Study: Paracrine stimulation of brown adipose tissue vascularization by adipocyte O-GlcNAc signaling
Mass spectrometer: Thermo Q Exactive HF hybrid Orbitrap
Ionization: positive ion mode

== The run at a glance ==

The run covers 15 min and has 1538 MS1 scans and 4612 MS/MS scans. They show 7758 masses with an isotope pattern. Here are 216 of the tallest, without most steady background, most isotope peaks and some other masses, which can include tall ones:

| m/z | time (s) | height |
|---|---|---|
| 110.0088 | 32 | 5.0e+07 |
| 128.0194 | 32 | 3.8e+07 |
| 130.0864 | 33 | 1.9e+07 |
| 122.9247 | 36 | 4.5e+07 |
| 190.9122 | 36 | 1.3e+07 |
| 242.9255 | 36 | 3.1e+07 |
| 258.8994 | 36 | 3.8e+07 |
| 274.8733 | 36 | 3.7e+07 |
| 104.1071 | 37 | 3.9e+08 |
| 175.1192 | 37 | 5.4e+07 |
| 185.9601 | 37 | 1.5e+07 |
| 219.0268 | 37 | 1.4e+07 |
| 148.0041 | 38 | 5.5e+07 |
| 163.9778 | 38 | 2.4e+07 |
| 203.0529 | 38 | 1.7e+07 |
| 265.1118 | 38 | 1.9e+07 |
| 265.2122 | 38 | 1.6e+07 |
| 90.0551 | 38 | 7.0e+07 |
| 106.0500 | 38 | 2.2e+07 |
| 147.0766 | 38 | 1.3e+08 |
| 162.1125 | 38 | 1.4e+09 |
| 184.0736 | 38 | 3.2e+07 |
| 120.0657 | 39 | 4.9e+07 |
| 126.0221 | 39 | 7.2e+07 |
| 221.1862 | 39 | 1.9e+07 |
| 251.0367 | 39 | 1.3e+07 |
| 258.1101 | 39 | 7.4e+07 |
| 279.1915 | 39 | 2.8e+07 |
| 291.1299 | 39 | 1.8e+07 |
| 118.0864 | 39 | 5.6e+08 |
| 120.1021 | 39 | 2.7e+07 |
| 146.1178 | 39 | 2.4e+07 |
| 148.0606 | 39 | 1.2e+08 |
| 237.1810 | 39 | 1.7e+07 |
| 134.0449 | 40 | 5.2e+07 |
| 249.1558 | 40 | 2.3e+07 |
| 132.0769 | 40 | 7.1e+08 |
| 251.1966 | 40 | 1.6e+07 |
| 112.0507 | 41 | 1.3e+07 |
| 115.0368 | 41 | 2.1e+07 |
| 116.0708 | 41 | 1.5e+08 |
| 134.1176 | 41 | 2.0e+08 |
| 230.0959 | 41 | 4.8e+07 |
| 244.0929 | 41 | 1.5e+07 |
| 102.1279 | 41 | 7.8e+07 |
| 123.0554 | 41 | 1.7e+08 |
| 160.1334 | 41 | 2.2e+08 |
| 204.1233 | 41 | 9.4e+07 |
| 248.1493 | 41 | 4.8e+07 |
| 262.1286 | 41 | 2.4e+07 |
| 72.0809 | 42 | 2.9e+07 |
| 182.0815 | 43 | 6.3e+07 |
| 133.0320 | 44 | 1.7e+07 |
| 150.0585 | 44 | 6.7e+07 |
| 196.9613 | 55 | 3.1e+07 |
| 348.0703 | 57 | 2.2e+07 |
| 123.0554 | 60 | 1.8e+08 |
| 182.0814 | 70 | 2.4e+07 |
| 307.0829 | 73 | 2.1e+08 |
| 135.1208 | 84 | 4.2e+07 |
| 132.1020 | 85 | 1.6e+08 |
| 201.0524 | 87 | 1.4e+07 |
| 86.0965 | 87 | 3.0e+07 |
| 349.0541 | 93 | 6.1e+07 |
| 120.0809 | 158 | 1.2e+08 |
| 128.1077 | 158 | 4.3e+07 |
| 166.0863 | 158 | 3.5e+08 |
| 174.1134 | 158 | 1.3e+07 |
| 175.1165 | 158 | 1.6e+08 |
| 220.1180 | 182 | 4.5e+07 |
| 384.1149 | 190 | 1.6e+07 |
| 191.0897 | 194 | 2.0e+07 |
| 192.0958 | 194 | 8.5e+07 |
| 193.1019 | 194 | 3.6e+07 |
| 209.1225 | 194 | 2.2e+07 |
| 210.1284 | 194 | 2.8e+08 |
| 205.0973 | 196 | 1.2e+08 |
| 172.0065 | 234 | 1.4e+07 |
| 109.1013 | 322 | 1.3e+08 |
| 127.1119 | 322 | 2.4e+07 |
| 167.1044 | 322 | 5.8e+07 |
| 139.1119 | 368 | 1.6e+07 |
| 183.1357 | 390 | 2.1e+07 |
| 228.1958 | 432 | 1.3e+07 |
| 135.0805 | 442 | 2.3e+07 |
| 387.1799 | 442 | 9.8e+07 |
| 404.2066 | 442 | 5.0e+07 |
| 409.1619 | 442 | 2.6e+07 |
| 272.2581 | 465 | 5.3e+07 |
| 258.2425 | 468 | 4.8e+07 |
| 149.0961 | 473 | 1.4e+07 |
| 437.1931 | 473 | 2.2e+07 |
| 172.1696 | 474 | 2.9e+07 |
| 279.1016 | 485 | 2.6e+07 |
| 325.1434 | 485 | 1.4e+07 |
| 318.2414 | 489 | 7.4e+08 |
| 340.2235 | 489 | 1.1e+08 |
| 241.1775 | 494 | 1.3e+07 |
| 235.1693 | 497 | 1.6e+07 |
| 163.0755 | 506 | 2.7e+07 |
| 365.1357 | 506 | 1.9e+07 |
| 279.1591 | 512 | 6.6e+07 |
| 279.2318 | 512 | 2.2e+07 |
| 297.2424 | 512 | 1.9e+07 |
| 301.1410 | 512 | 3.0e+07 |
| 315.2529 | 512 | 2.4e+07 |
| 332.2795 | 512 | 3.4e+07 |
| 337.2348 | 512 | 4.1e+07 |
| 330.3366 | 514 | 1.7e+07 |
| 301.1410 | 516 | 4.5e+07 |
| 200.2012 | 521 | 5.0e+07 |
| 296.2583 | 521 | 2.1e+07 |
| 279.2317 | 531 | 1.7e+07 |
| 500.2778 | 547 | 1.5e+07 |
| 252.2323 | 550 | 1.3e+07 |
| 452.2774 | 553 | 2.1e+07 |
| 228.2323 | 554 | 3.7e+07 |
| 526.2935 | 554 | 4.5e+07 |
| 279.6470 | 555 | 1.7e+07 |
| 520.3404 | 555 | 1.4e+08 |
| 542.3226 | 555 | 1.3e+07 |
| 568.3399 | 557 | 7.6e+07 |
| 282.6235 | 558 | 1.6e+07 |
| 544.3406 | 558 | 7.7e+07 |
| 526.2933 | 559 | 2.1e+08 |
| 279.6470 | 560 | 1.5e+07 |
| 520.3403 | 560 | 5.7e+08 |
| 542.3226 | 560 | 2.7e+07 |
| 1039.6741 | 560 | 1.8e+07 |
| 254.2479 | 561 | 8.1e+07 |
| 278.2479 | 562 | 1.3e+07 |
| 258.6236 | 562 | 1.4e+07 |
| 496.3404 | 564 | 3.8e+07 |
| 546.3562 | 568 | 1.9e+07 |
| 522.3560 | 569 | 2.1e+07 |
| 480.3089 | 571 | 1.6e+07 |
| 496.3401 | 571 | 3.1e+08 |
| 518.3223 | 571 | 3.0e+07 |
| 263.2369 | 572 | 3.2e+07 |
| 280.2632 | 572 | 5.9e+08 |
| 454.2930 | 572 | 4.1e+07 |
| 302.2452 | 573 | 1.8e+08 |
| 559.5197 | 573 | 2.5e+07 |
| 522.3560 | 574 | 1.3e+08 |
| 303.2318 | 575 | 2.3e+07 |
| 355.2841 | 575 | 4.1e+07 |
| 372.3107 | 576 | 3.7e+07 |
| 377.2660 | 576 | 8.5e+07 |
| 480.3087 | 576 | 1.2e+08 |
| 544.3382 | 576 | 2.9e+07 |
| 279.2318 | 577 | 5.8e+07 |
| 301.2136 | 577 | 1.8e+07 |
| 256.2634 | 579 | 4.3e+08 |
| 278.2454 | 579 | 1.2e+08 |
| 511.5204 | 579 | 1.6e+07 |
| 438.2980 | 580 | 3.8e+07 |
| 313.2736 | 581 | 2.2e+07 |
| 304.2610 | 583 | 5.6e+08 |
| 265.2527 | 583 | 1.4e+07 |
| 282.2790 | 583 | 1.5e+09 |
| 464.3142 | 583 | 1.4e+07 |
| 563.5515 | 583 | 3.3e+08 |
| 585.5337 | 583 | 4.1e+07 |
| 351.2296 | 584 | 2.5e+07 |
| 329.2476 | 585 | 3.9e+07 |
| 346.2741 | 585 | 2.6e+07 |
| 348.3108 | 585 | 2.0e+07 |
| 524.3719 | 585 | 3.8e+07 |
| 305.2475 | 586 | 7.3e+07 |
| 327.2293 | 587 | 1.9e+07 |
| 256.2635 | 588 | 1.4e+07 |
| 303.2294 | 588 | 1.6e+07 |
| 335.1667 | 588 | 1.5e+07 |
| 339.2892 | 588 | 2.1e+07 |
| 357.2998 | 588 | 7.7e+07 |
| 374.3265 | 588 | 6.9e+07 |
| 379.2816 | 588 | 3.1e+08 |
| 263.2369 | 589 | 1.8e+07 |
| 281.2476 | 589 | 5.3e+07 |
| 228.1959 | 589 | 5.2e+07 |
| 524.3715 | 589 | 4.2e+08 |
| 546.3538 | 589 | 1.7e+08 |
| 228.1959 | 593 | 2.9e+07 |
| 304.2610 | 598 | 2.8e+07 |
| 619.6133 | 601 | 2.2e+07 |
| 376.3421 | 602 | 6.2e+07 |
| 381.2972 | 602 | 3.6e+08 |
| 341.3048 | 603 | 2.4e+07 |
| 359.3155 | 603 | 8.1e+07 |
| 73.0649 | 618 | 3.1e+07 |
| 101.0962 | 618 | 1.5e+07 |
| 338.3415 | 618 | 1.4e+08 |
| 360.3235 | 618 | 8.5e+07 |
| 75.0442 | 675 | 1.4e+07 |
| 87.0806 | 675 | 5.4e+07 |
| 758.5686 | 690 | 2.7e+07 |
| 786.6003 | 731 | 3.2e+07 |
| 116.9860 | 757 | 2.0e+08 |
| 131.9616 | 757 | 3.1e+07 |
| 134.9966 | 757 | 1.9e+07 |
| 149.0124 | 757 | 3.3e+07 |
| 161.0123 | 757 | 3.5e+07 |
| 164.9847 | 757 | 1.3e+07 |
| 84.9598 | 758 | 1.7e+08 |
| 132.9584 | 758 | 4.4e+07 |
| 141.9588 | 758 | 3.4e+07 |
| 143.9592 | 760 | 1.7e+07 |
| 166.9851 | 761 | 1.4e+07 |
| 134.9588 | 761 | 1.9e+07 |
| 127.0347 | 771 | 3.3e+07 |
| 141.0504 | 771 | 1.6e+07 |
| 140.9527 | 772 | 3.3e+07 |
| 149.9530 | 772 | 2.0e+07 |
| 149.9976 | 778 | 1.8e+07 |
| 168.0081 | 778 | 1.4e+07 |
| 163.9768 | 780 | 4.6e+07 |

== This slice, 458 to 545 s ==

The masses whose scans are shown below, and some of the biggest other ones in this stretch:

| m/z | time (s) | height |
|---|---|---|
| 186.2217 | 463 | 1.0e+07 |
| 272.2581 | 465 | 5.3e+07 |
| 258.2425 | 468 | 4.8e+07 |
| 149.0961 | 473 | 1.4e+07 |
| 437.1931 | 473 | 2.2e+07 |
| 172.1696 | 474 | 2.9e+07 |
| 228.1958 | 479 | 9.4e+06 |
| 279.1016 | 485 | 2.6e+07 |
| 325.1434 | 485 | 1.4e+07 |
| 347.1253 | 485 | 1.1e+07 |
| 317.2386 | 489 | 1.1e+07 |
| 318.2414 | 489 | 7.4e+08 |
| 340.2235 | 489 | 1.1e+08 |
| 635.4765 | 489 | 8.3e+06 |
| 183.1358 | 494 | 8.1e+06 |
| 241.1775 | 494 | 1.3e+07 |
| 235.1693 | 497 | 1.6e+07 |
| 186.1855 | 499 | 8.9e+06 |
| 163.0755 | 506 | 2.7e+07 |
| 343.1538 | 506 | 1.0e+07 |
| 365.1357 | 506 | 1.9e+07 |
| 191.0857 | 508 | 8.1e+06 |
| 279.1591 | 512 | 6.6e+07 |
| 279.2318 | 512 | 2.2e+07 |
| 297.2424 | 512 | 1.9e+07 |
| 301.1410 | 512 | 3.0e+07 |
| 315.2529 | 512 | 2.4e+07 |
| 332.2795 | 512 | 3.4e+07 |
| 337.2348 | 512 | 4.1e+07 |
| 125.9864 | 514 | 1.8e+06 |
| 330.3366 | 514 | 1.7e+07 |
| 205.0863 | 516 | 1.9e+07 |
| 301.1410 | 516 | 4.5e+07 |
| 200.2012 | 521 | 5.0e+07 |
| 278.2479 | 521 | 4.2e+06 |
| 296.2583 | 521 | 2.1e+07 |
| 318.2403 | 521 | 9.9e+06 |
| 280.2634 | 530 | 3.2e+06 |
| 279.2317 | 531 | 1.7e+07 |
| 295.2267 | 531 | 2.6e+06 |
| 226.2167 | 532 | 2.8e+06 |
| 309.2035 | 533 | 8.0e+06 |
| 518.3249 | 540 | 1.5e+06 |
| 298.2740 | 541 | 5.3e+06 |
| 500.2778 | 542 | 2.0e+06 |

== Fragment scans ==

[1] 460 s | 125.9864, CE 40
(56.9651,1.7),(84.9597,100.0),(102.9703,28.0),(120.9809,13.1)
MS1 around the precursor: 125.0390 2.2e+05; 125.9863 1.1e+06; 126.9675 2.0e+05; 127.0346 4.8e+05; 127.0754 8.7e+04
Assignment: Reads as calcium adduct ion (CaC3H4NO2+). Confidence 0.65.

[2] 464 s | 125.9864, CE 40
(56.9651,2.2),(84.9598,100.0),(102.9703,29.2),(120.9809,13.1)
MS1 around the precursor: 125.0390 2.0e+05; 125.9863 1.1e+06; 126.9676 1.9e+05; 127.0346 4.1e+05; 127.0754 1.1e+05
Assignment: Reads as calcium adduct ion (CaC3H4NO2+). Confidence 0.65.

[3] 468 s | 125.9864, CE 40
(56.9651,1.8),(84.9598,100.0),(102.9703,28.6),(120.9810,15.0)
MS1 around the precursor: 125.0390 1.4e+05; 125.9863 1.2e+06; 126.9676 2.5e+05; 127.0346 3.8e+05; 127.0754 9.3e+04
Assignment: Reads as calcium adduct ion (CaC3H4NO2+). Confidence 0.65.

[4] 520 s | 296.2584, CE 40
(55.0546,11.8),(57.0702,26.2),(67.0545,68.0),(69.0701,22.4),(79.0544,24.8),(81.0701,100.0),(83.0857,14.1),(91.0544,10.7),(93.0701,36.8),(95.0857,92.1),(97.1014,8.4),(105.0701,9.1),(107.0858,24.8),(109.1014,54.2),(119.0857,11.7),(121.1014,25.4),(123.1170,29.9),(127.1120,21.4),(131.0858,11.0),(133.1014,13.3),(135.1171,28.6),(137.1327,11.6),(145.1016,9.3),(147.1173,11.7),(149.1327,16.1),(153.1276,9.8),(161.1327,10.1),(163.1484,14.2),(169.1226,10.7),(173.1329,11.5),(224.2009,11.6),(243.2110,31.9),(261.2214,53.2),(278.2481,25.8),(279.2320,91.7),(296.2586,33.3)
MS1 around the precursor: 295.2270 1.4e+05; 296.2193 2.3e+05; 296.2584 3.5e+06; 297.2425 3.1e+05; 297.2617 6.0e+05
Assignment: Composition C18H34NO2+; not identified further. Confidence 1.00.
Peaks: 296.2586: C18H34NO2+ (precursor) | 279.2320: C18H31O2+ (loss of NH3) | 278.2481: C18H32NO+ (loss of H2O) | 261.2214: C18H29O+ (loss of H2O + NH3) | 243.2110: C18H27+ (loss of 2 H2O + NH3) | 224.2009: C14H26NO+ (loss of C4H8O) | 169.1226: C10H17O2+ (loss of C8H17N) | 163.1484: C12H19+ (loss of C6H15NO2) | 161.1327: C12H17+ | 153.1276: C10H17O+ (loss of C8H17NO) | 149.1327: C11H17+ (loss of C7H17NO2) | 147.1173: C11H15+ | 145.1016: C11H13+ | 137.1327: C10H17+ (loss of C8H17NO2) | 135.1171: C10H15+ (loss of C8H19NO2) | 133.1014: C10H13+ | 131.0858: C10H11+ | 127.1120: C8H15O+ (loss of C10H19NO) | 123.1170: C9H15+ (loss of C9H19NO2) | 121.1014: C9H13+ (loss of C9H21NO2) | 119.0857: C9H11+ | 109.1014: C8H13+ (loss of C10H21NO2) | 107.0858: C8H11+ (loss of C10H23NO2) | 105.0701: C8H9+ | 97.1014: C7H13+ (loss of C11H21NO2) | 95.0857: C7H11+ | 93.0701: C7H9+ | 91.0544: C7H7+ | 83.0857: C6H11+ | 81.0701: C6H9+ | 79.0544: C6H7+ | 69.0701: C5H9+ | 67.0545: C5H7+ | 57.0702: C4H9+ | 55.0546: C4H7+

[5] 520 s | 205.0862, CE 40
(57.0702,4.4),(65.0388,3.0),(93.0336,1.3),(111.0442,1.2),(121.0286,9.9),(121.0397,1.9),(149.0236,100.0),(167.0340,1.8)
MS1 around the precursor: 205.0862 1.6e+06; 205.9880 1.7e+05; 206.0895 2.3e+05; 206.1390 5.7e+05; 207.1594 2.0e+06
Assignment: Composition C12H13O3+; not identified further. Confidence 1.00. Class: Benzene and substituted derivatives. May be an in-source fragment.
Peaks: 149.0236: C8H5O3+ (loss of C4H8) | 121.0286: C7H5O2+ (loss of C5H8O) | 57.0702: C4H9+ (loss of C8H4O3)

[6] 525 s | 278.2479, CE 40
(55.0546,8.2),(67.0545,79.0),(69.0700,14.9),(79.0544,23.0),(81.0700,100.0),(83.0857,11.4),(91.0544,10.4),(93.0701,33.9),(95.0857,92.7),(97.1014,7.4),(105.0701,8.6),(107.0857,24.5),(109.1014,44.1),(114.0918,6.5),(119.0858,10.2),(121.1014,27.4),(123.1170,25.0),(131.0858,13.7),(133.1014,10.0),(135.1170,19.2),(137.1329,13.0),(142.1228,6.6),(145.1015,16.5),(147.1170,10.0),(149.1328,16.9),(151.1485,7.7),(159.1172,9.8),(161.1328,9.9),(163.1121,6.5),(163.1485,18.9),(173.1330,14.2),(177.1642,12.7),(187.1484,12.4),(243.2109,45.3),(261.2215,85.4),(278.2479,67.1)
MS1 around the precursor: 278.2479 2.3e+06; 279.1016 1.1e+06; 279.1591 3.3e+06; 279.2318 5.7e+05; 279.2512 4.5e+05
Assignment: Appears at about the same time as scan 4, and the two masses fit one molecule, C18H33NO2, as [M+H]+ there and [M+H-H2O]+ here. So this ion is probably C18H32NO+.
Peaks: 278.2479: C18H32NO+ (precursor) | 261.2215: C18H29O+ (loss of NH3) | 243.2109: C18H27+ (loss of H2O + NH3) | 177.1642: C13H21+ (loss of C5H11NO) | 163.1485: C12H19+ (loss of C6H13NO) | 163.1121: C11H15O+ (loss of C7H17N) | 161.1328: C12H17+ (loss of C6H15NO) | 151.1485: C11H19+ (loss of C7H13NO) | 149.1328: C11H17+ (loss of C7H15NO) | 147.1170: C11H15+ (loss of C7H17NO) | 145.1015: C11H13+ | 142.1228: C8H16NO+ (loss of C10H16) | 137.1329: C10H17+ (loss of C8H15NO) | 135.1170: C10H15+ (loss of C8H17NO) | 133.1014: C10H13+ (loss of C8H19NO) | 131.0858: C10H11+ | 123.1170: C9H15+ (loss of C9H17NO) | 121.1014: C9H13+ (loss of C9H19NO) | 119.0858: C9H11+ (loss of C9H21NO) | 114.0918: C6H12NO+ (loss of C12H20) | 109.1014: C8H13+ (loss of C10H19NO) | 107.0857: C8H11+ (loss of C10H21NO) | 105.0701: C8H9+ (loss of C10H23NO) | 97.1014: C7H13+ (loss of C11H19NO) | 95.0857: C7H11+ (loss of C11H21NO) | 93.0701: C7H9+ (loss of C11H23NO) | 91.0544: C7H7+ (loss of C11H25NO) | 83.0857: C6H11+ (loss of C12H21NO) | 81.0700: C6H9+ (loss of C12H23NO) | 79.0544: C6H7+ (loss of C12H25NO) | 69.0700: C5H9+ | 67.0545: C5H7+ | 55.0546: C4H7+

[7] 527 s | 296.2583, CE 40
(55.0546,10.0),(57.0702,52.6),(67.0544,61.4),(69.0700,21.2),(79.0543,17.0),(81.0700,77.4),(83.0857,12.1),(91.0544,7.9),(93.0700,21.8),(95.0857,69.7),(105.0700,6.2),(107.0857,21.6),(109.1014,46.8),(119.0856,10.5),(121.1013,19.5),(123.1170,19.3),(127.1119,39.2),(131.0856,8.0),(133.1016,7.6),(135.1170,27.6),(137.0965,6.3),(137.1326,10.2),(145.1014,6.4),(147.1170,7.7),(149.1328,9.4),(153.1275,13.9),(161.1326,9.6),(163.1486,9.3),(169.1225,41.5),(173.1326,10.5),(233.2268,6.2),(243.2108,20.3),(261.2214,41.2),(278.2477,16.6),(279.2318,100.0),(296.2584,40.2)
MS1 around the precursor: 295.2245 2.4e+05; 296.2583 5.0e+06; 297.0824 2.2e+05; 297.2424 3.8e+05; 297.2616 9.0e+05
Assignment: Composition C18H34NO2+; not identified further. Confidence 0.99.
Peaks: 296.2584: C18H34NO2+ (precursor) | 279.2318: C18H31O2+ (loss of NH3) | 278.2477: C18H32NO+ (loss of H2O) | 261.2214: C18H29O+ (loss of H2O + NH3) | 243.2108: C18H27+ (loss of 2 H2O + NH3) | 233.2268: C17H29+ (loss of CH5NO2) | 169.1225: C10H17O2+ (loss of C8H17N) | 163.1486: C12H19+ (loss of C6H15NO2) | 161.1326: C12H17+ | 153.1275: C10H17O+ (loss of C8H17NO) | 149.1328: C11H17+ (loss of C7H17NO2) | 147.1170: C11H15+ | 145.1014: C11H13+ | 137.1326: C10H17+ (loss of C8H17NO2) | 137.0965: C9H13O+ (loss of C9H21NO) | 135.1170: C10H15+ (loss of C8H19NO2) | 133.1016: C10H13+ | 131.0856: C10H11+ | 127.1119: C8H15O+ (loss of C10H19NO) | 123.1170: C9H15+ (loss of C9H19NO2) | 121.1013: C9H13+ (loss of C9H21NO2) | 119.0856: C9H11+ | 109.1014: C8H13+ (loss of C10H21NO2) | 107.0857: C8H11+ (loss of C10H23NO2) | 105.0700: C8H9+ | 95.0857: C7H11+ | 93.0700: C7H9+ | 91.0544: C7H7+ | 83.0857: C6H11+ | 81.0700: C6H9+ | 79.0543: C6H7+ | 69.0700: C5H9+ | 67.0544: C5H7+ | 57.0702: C4H9+ | 55.0546: C4H7+

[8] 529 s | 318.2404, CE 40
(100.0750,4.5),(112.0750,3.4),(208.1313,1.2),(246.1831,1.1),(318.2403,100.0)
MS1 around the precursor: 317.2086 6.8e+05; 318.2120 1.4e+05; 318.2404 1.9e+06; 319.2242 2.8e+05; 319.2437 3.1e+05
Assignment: Appears at about the same time as scan 4, and the two masses fit one molecule, C18H33NO2, as [M+H]+ there and [M+Na]+ here. So this ion is probably C18H33NNaO2+.
Peaks: 318.2403: C18H33NNaO2+ (precursor) | 246.1831: C14H25NNaO+ (loss of C4H8O) | 208.1313: C10H19NNaO2+ (loss of C8H14) | 112.0750: C6H10NO+ | 100.0750: C5H10NO+

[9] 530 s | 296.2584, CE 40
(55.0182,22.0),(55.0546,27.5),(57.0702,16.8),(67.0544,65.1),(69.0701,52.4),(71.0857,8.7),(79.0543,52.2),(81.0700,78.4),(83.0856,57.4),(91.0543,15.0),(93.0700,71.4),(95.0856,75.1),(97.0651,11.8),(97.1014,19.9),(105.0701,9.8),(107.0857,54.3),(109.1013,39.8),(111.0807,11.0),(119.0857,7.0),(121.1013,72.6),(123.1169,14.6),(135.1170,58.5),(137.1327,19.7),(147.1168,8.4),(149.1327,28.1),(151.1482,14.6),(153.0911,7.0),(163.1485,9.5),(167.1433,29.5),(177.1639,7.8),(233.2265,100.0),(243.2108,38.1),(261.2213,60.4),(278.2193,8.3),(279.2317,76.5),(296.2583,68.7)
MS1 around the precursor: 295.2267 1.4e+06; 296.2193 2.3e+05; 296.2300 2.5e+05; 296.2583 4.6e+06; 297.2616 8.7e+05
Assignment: Composition C18H34NO2+; not identified further. Confidence 0.98.
Peaks: 296.2583: C18H34NO2+ (precursor) | 279.2317: C18H31O2+ (loss of NH3) | 261.2213: C18H29O+ (loss of H2O + NH3) | 243.2108: C18H27+ (loss of 2 H2O + NH3) | 233.2265: C17H29+ (loss of CH5NO2) | 177.1639: C13H21+ (loss of C5H13NO2) | 167.1433: C11H19O+ (loss of C7H15NO) | 163.1485: C12H19+ (loss of C6H15NO2) | 153.0911: C9H13O2+ (loss of C9H21N) | 151.1482: C11H19+ (loss of C7H15NO2) | 149.1327: C11H17+ (loss of C7H17NO2) | 147.1168: C11H15+ | 137.1327: C10H17+ (loss of C8H17NO2) | 135.1170: C10H15+ (loss of C8H19NO2) | 123.1169: C9H15+ (loss of C9H19NO2) | 121.1013: C9H13+ (loss of C9H21NO2) | 119.0857: C9H11+ | 111.0807: C7H11O+ (loss of C11H23NO) | 109.1013: C8H13+ (loss of C10H21NO2) | 107.0857: C8H11+ (loss of C10H23NO2) | 105.0701: C8H9+ | 97.1014: C7H13+ (loss of C11H21NO2) | 97.0651: C6H9O+ (loss of C12H25NO) | 95.0856: C7H11+ | 93.0700: C7H9+ | 91.0543: C7H7+ | 83.0856: C6H11+ | 81.0700: C6H9+ | 79.0543: C6H7+ | 71.0857: C5H11+ | 69.0701: C5H9+ | 67.0544: C5H7+ | 57.0702: C4H9+ | 55.0546: C4H7+ | 55.0182: C3H3O+

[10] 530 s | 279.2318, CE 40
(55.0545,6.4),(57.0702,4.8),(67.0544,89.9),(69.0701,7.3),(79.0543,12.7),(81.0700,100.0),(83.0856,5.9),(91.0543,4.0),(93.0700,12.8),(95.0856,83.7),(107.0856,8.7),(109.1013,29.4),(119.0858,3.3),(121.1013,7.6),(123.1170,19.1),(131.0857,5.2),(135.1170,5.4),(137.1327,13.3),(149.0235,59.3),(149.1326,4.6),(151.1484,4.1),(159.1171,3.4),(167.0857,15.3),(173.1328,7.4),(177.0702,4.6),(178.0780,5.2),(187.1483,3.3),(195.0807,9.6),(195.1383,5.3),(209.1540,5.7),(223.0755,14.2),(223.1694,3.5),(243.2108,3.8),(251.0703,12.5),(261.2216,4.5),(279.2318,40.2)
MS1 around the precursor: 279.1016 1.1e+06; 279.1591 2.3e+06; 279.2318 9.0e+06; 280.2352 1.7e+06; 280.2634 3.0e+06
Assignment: Composition C18H31O2+; not identified further. Confidence 1.00.
Peaks: 279.2318: C18H31O2+ (precursor) | 261.2216: C18H29O+ (loss of H2O) | 209.1540: C13H21O2+ (loss of C5H10) | 195.1383: C12H19O2+ (loss of C6H12) | 151.1484: C11H19+ (loss of C7H12O2) | 149.1326: C11H17+ (loss of C7H14O2) | 137.1327: C10H17+ (loss of C8H14O2) | 135.1170: C10H15+ (loss of C8H16O2) | 131.0857: C10H11+ | 123.1170: C9H15+ (loss of C9H16O2) | 121.1013: C9H13+ (loss of C9H18O2) | 109.1013: C8H13+ (loss of C10H18O2) | 107.0856: C8H11+ (loss of C10H20O2) | 95.0856: C7H11+ (loss of C11H20O2) | 93.0700: C7H9+ (loss of C11H22O2) | 91.0543: C7H7+ (loss of C11H24O2) | 83.0856: C6H11+ (loss of C12H20O2) | 81.0700: C6H9+ (loss of C12H22O2) | 79.0543: C6H7+ | 69.0701: C5H9+ | 67.0544: C5H7+ | 57.0702: C4H9+ | 55.0545: C4H7+

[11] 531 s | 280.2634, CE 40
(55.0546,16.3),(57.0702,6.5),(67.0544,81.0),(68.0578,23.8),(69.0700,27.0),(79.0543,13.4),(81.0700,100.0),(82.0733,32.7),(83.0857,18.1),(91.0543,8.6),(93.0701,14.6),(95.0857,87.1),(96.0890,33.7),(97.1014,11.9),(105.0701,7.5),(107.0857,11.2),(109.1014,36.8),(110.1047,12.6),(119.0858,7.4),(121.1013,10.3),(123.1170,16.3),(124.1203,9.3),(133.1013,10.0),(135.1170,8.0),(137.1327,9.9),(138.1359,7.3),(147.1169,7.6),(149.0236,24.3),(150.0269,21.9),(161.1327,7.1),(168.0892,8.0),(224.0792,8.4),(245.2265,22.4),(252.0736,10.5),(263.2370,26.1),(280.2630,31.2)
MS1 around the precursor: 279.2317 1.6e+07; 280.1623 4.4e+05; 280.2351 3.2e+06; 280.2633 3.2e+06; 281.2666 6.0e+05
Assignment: Composition C18H34NO+; not identified further. Confidence 0.95.
Peaks: 280.2630: C18H34NO+ (precursor) | 263.2370: C18H31O+ (loss of NH3) | 245.2265: C18H29+ (loss of H2O + NH3) | 147.1169: C11H15+ | 137.1327: C10H17+ (loss of C8H17NO) | 135.1170: C10H15+ (loss of C8H19NO) | 133.1013: C10H13+ | 123.1170: C9H15+ (loss of C9H19NO) | 121.1013: C9H13+ (loss of C9H21NO) | 119.0858: C9H11+ | 109.1014: C8H13+ (loss of C10H21NO) | 107.0857: C8H11+ (loss of C10H23NO) | 105.0701: C8H9+ | 97.1014: C7H13+ (loss of C11H21NO) | 95.0857: C7H11+ (loss of C11H23NO) | 93.0701: C7H9+ (loss of C11H25NO) | 91.0543: C7H7+ | 83.0857: C6H11+ (loss of C12H23NO) | 81.0700: C6H9+ (loss of C12H25NO) | 79.0543: C6H7+ | 69.0700: C5H9+ | 67.0544: C5H7+ | 57.0702: C4H9+ | 55.0546: C4H7+

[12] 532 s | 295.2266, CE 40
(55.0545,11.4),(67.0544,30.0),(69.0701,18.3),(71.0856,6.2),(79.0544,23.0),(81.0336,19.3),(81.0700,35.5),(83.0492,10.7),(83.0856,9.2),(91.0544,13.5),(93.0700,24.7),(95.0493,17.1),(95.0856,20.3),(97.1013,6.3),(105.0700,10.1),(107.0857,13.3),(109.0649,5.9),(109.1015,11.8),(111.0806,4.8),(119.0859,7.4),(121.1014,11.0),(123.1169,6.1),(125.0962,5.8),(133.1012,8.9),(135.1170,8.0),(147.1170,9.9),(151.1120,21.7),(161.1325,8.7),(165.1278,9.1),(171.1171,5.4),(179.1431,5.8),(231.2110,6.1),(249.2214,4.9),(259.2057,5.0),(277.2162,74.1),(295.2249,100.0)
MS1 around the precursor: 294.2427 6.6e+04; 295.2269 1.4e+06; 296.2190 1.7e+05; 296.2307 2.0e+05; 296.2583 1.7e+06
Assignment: Lipid FA 18:3;O (C18H30O3, [M+H]+), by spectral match.
Peaks: 295.2249: C18H31O3+ (precursor) | 277.2162: C18H29O2+ (loss of H2O) | 249.2214: C17H29O+ (loss of CH2O2) | 231.2110: C17H27+ (loss of CH2O2 + H2O) | 179.1431: C12H19O+ (loss of C6H12O2) | 165.1278: C11H17O+ (loss of C7H14O2) | 161.1325: C12H17+ (loss of C6H14O3) | 151.1120: C10H15O+ (loss of C8H16O2) | 147.1170: C11H15+ (loss of C7H16O3) | 135.1170: C10H15+ (loss of C8H16O3) | 133.1012: C10H13+ (loss of C8H18O3) | 125.0962: C8H13O+ (loss of C10H18O2) | 123.1169: C9H15+ (loss of C9H16O3) | 121.1014: C9H13+ (loss of C9H18O3) | 119.0859: C9H11+ (loss of C9H20O3) | 111.0806: C7H11O+ (loss of C11H20O2) | 109.1015: C8H13+ (loss of C10H18O3) | 109.0649: C7H9O+ (loss of C11H22O2) | 107.0857: C8H11+ (loss of C10H20O3) | 105.0700: C8H9+ (loss of C10H22O3) | 97.1013: C7H13+ (loss of C11H18O3) | 95.0856: C7H11+ | 95.0493: C6H7O+ | 93.0700: C7H9+ | 91.0544: C7H7+ | 83.0856: C6H11+ | 83.0492: C5H7O+ | 81.0700: C6H9+ | 81.0336: C5H5O+ | 79.0544: C6H7+ | 71.0856: C5H11+ | 69.0701: C5H9+ | 67.0544: C5H7+ | 55.0545: C4H7+

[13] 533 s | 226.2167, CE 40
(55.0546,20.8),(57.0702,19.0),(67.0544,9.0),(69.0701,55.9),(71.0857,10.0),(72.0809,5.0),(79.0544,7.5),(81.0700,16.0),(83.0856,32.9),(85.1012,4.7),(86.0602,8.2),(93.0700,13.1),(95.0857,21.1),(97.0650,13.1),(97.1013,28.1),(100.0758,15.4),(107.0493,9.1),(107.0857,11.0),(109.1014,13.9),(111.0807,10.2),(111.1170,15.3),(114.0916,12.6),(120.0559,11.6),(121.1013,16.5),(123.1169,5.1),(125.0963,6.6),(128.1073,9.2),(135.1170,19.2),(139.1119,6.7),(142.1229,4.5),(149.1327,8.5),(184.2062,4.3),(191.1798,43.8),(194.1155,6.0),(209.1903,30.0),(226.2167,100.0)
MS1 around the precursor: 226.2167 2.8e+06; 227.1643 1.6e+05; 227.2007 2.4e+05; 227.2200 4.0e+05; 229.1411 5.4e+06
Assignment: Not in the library, but it fragments like FA 18:1 amide offset by -56.0626 = -C4H8. That gives C14H27NO ([M+H]+). Reads as C4H8 fewer (shorter chain).
Peaks: 226.2167: C14H28NO+ (precursor) | 209.1903: C14H25O+ (loss of NH3) | 191.1798: C14H23+ (loss of H2O + NH3) | 184.2062: C12H26N+ (loss of C2H2O) | 149.1327: C11H17+ | 142.1229: C8H16NO+ (loss of C6H12) | 139.1119: C9H15O+ (loss of C5H13N) | 128.1073: C7H14NO+ (loss of C7H14) | 125.0963: C8H13O+ (loss of C6H15N) | 123.1169: C9H15+ (loss of C5H13NO) | 121.1013: C9H13+ | 114.0916: C6H12NO+ (loss of C8H16) | 111.1170: C8H15+ (loss of C6H13NO) | 111.0807: C7H11O+ (loss of C7H17N) | 109.1014: C8H13+ (loss of C6H15NO) | 107.0857: C8H11+ | 100.0758: C5H10NO+ (loss of C9H18) | 97.1013: C7H13+ (loss of C7H15NO) | 97.0650: C6H9O+ (loss of C8H19N) | 95.0857: C7H11+ (loss of C7H17NO) | 93.0700: C7H9+ | 86.0602: C4H8NO+ (loss of C10H20) | 85.1012: C6H13+ (loss of C8H15NO) | 83.0856: C6H11+ (loss of C8H17NO) | 81.0700: C6H9+ (loss of C8H19NO) | 79.0544: C6H7+ | 72.0809: C4H10N+ (loss of C10H18O) | 71.0857: C5H11+ (loss of C9H17NO) | 69.0701: C5H9+ (loss of C9H19NO) | 67.0544: C5H7+ (loss of C9H21NO) | 57.0702: C4H9+ (loss of C10H19NO) | 55.0546: C4H7+ (loss of C10H21NO)

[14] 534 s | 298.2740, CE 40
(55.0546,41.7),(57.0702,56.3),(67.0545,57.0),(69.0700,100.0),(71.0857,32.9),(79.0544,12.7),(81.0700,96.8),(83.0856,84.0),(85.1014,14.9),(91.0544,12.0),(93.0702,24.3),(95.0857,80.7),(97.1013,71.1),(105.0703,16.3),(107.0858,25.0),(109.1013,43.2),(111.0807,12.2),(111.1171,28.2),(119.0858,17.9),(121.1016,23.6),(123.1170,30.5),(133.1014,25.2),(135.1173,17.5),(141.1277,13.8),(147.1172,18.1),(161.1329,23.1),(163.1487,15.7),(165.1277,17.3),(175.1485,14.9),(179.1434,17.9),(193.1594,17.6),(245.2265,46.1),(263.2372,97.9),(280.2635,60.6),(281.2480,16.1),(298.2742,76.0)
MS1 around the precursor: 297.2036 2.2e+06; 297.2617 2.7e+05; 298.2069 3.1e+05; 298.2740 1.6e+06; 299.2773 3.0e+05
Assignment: Composition C18H36NO2+; not identified further. Confidence 1.00.
Peaks: 298.2742: C18H36NO2+ (precursor) | 281.2480: C18H33O2+ (loss of NH3) | 280.2635: C18H34NO+ (loss of H2O) | 263.2372: C18H31O+ (loss of H2O + NH3) | 245.2265: C18H29+ (loss of 2 H2O + NH3) | 163.1487: C12H19+ | 161.1329: C12H17+ | 147.1172: C11H15+ | 141.1277: C9H17O+ (loss of C9H19NO) | 135.1173: C10H15+ | 133.1014: C10H13+ | 123.1170: C9H15+ (loss of C9H21NO2) | 121.1016: C9H13+ | 119.0858: C9H11+ | 111.1171: C8H15+ (loss of C10H21NO2) | 111.0807: C7H11O+ (loss of C11H25NO) | 109.1013: C8H13+ (loss of C10H23NO2) | 107.0858: C8H11+ | 105.0703: C8H9+ | 97.1013: C7H13+ | 95.0857: C7H11+ | 93.0702: C7H9+ | 91.0544: C7H7+ | 85.1014: C6H13+ | 83.0856: C6H11+ | 81.0700: C6H9+ | 79.0544: C6H7+ | 71.0857: C5H11+ | 69.0700: C5H9+ | 67.0545: C5H7+ | 57.0702: C4H9+ | 55.0546: C4H7+

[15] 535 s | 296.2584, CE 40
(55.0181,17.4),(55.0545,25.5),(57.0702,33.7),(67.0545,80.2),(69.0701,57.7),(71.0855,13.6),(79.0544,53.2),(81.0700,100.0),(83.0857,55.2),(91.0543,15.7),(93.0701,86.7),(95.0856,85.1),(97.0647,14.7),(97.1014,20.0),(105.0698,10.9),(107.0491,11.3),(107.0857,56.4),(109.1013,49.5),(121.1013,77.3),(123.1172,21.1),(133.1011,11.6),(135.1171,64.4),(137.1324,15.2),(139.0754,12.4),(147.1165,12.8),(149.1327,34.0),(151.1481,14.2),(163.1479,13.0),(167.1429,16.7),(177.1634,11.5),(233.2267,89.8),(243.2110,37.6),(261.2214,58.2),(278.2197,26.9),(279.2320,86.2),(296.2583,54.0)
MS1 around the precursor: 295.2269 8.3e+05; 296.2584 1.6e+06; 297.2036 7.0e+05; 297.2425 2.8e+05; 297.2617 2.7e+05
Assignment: Composition C18H34NO2+; not identified further. Confidence 0.99.
Peaks: 296.2583: C18H34NO2+ (precursor) | 279.2320: C18H31O2+ (loss of NH3) | 261.2214: C18H29O+ (loss of H2O + NH3) | 243.2110: C18H27+ (loss of 2 H2O + NH3) | 233.2267: C17H29+ (loss of CH5NO2) | 177.1634: C13H21+ (loss of C5H13NO2) | 167.1429: C11H19O+ (loss of C7H15NO) | 163.1479: C12H19+ (loss of C6H15NO2) | 151.1481: C11H19+ (loss of C7H15NO2) | 149.1327: C11H17+ (loss of C7H17NO2) | 147.1165: C11H15+ | 139.0754: C8H11O2+ (loss of C10H23N) | 137.1324: C10H17+ (loss of C8H17NO2) | 135.1171: C10H15+ (loss of C8H19NO2) | 133.1011: C10H13+ | 123.1172: C9H15+ (loss of C9H19NO2) | 121.1013: C9H13+ (loss of C9H21NO2) | 109.1013: C8H13+ (loss of C10H21NO2) | 107.0857: C8H11+ (loss of C10H23NO2) | 107.0491: C7H7O+ | 105.0698: C8H9+ | 97.1014: C7H13+ (loss of C11H21NO2) | 97.0647: C6H9O+ (loss of C12H25NO) | 95.0856: C7H11+ | 93.0701: C7H9+ | 91.0543: C7H7+ | 83.0857: C6H11+ | 81.0700: C6H9+ | 79.0544: C6H7+ | 71.0855: C5H11+ | 69.0701: C5H9+ | 67.0545: C5H7+ | 57.0702: C4H9+ | 55.0545: C4H7+ | 55.0181: C3H3O+

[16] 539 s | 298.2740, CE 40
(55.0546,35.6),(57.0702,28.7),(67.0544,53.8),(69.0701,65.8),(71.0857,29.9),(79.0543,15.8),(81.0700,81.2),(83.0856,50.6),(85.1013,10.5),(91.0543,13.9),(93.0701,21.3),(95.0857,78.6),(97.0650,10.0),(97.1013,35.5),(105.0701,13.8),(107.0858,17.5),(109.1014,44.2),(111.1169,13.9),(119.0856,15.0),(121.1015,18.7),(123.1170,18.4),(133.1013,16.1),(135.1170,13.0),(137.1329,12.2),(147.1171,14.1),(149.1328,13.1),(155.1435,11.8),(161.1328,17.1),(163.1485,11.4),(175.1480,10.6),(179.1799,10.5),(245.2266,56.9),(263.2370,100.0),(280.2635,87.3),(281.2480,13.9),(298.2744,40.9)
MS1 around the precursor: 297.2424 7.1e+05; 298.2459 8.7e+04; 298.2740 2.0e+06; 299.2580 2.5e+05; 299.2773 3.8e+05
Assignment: Composition C18H36NO2+; not identified further. Confidence 1.00.
Peaks: 298.2744: C18H36NO2+ (precursor) | 281.2480: C18H33O2+ (loss of NH3) | 280.2635: C18H34NO+ (loss of H2O) | 263.2370: C18H31O+ (loss of H2O + NH3) | 245.2266: C18H29+ (loss of 2 H2O + NH3) | 179.1799: C13H23+ (loss of C5H13NO2) | 163.1485: C12H19+ | 161.1328: C12H17+ | 155.1435: C10H19O+ (loss of C8H17NO) | 149.1328: C11H17+ | 147.1171: C11H15+ | 137.1329: C10H17+ (loss of C8H19NO2) | 135.1170: C10H15+ | 133.1013: C10H13+ | 123.1170: C9H15+ (loss of C9H21NO2) | 121.1015: C9H13+ | 119.0856: C9H11+ | 111.1169: C8H15+ (loss of C10H21NO2) | 109.1014: C8H13+ (loss of C10H23NO2) | 107.0858: C8H11+ | 105.0701: C8H9+ | 97.1013: C7H13+ | 97.0650: C6H9O+ | 95.0857: C7H11+ | 93.0701: C7H9+ | 91.0543: C7H7+ | 85.1013: C6H13+ | 83.0856: C6H11+ | 81.0700: C6H9+ | 79.0543: C6H7+ | 71.0857: C5H11+ | 69.0701: C5H9+ | 67.0544: C5H7+ | 57.0702: C4H9+ | 55.0546: C4H7+

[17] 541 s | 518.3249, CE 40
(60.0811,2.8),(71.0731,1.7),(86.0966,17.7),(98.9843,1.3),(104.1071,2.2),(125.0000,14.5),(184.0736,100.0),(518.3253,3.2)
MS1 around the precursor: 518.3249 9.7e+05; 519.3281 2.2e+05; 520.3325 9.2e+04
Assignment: Lipid: LPC 18:3 (C26H48NO7P, [M+H]+).
Peaks: 518.3253: C26H49NO7P+ (precursor) | 184.0736: C5H15NO4P+ | 125.0000: C2H6O4P+ | 86.0966: C5H12N+

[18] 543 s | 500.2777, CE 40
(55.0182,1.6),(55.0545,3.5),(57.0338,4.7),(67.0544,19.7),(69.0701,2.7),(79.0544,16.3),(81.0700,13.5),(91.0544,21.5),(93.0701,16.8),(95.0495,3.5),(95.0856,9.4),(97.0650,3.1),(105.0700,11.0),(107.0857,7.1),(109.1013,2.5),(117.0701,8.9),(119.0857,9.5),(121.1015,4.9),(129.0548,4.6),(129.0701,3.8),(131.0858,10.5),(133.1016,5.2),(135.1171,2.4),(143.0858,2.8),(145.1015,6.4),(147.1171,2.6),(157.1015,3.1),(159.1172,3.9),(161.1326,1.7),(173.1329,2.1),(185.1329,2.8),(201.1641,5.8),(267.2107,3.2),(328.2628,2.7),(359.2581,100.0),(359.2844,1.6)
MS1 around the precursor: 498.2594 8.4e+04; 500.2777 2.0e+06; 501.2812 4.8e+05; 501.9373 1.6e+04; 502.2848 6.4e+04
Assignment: Fragments are those of a lysophosphatidylethanolamine. Mass fits LPE 20:5, C25H42NO7P, as [M+H]+.
Peaks: 359.2581: C23H35O3+ (loss of C2H8NO4P) | 201.1641: C15H21+ | 145.1015: C11H13+ | 133.1016: C10H13+ | 131.0858: C10H11+ | 129.0548: C6H9O3+ | 121.1015: C9H13+ | 119.0857: C9H11+ | 117.0701: C9H9+ | 107.0857: C8H11+ | 105.0700: C8H9+ | 95.0856: C7H11+ | 93.0701: C7H9+ | 91.0544: C7H7+ | 81.0700: C6H9+ | 79.0544: C6H7+ | 67.0544: C5H7+ | 57.0338: C3H5O+

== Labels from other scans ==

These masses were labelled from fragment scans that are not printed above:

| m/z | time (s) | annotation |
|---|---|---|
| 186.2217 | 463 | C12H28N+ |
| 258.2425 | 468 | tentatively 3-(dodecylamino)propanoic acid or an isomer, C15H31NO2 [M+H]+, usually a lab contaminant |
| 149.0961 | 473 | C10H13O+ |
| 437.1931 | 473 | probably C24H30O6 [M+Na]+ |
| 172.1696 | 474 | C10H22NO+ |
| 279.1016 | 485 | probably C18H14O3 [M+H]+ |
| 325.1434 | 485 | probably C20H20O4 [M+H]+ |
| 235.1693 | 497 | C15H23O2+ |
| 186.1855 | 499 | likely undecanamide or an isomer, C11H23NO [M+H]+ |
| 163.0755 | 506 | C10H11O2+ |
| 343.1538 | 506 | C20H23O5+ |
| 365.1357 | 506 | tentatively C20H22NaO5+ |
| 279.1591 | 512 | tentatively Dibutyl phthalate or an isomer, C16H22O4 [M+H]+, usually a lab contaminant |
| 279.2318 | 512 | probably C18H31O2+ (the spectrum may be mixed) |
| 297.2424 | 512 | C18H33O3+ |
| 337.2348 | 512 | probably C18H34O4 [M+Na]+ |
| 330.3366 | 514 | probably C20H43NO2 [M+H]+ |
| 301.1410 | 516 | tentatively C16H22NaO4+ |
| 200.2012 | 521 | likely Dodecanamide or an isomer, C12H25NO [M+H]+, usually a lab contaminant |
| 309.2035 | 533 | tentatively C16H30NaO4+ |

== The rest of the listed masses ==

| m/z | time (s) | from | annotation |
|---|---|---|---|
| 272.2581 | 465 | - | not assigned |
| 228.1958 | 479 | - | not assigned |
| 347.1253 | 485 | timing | probably [M+Na]+ of the molecule that gives 325.1434 (C20H20O4) |
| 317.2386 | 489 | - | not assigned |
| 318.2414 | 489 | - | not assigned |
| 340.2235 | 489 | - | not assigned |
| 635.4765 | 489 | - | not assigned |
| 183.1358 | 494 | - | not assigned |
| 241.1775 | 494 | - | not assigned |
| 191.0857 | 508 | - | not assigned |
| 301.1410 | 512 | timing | probably [M+Na]+ of the molecule that gives 279.1591 (tentatively Dibutyl phthalate or an isomer), usually a lab contaminant |
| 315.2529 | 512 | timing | probably [M+H]+ of the molecule that gives 337.2348 (C18H34O4) |
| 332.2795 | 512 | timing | probably [M+NH4]+ of the molecule that gives 337.2348 (C18H34O4) |
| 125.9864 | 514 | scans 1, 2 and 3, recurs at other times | probably a calcium adduct ion (perhaps background, or a peak's tail) |
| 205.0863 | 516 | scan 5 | C12H13O3+ |
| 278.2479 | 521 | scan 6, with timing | probably [M+H-H2O]+ of the molecule that gives 296.2583 (C18H33NO2) |
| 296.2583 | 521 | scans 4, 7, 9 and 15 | C18H34NO2+, which with 318.2403 and 278.2479 fits [M+H]+ of C18H33NO2 |
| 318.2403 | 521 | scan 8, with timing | probably [M+Na]+ of the molecule that gives 296.2583 (C18H33NO2) |
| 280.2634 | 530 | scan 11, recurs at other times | C18H34NO+ (perhaps background, or a peak's tail) |
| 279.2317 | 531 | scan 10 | C18H31O2+ |
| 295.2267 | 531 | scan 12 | putatively FA 18:3;O, C18H30O3 [M+H]+ |
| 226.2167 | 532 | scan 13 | probably C14H27NO [M+H]+ |
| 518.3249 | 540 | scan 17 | LPC 18:3, C26H48NO7P [M+H]+ |
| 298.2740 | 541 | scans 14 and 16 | C18H36NO2+ |
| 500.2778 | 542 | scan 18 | LPE 20:5, C25H42NO7P [M+H]+ |

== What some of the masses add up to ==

- At 485 s, 2 masses probably come from one molecule, C20H20O4: 325.1434 [M+H]+ and 347.1253 [M+Na]+.
- At 512 s, 2 masses probably come from one molecule, tentatively Dibutyl phthalate or an isomer (C16H22O4), usually a lab contaminant: 279.1591 [M+H]+ and 301.1410 [M+Na]+.
- At 512 s, 3 masses probably come from one molecule, C18H34O4: 337.2348 [M+Na]+, 315.2529 [M+H]+ and 332.2795 [M+NH4]+.
- At 521 s, 3 masses probably come from one molecule, C18H33NO2: 296.2583 [M+H]+, 318.2403 [M+Na]+ and 278.2479 [M+H-H2O]+.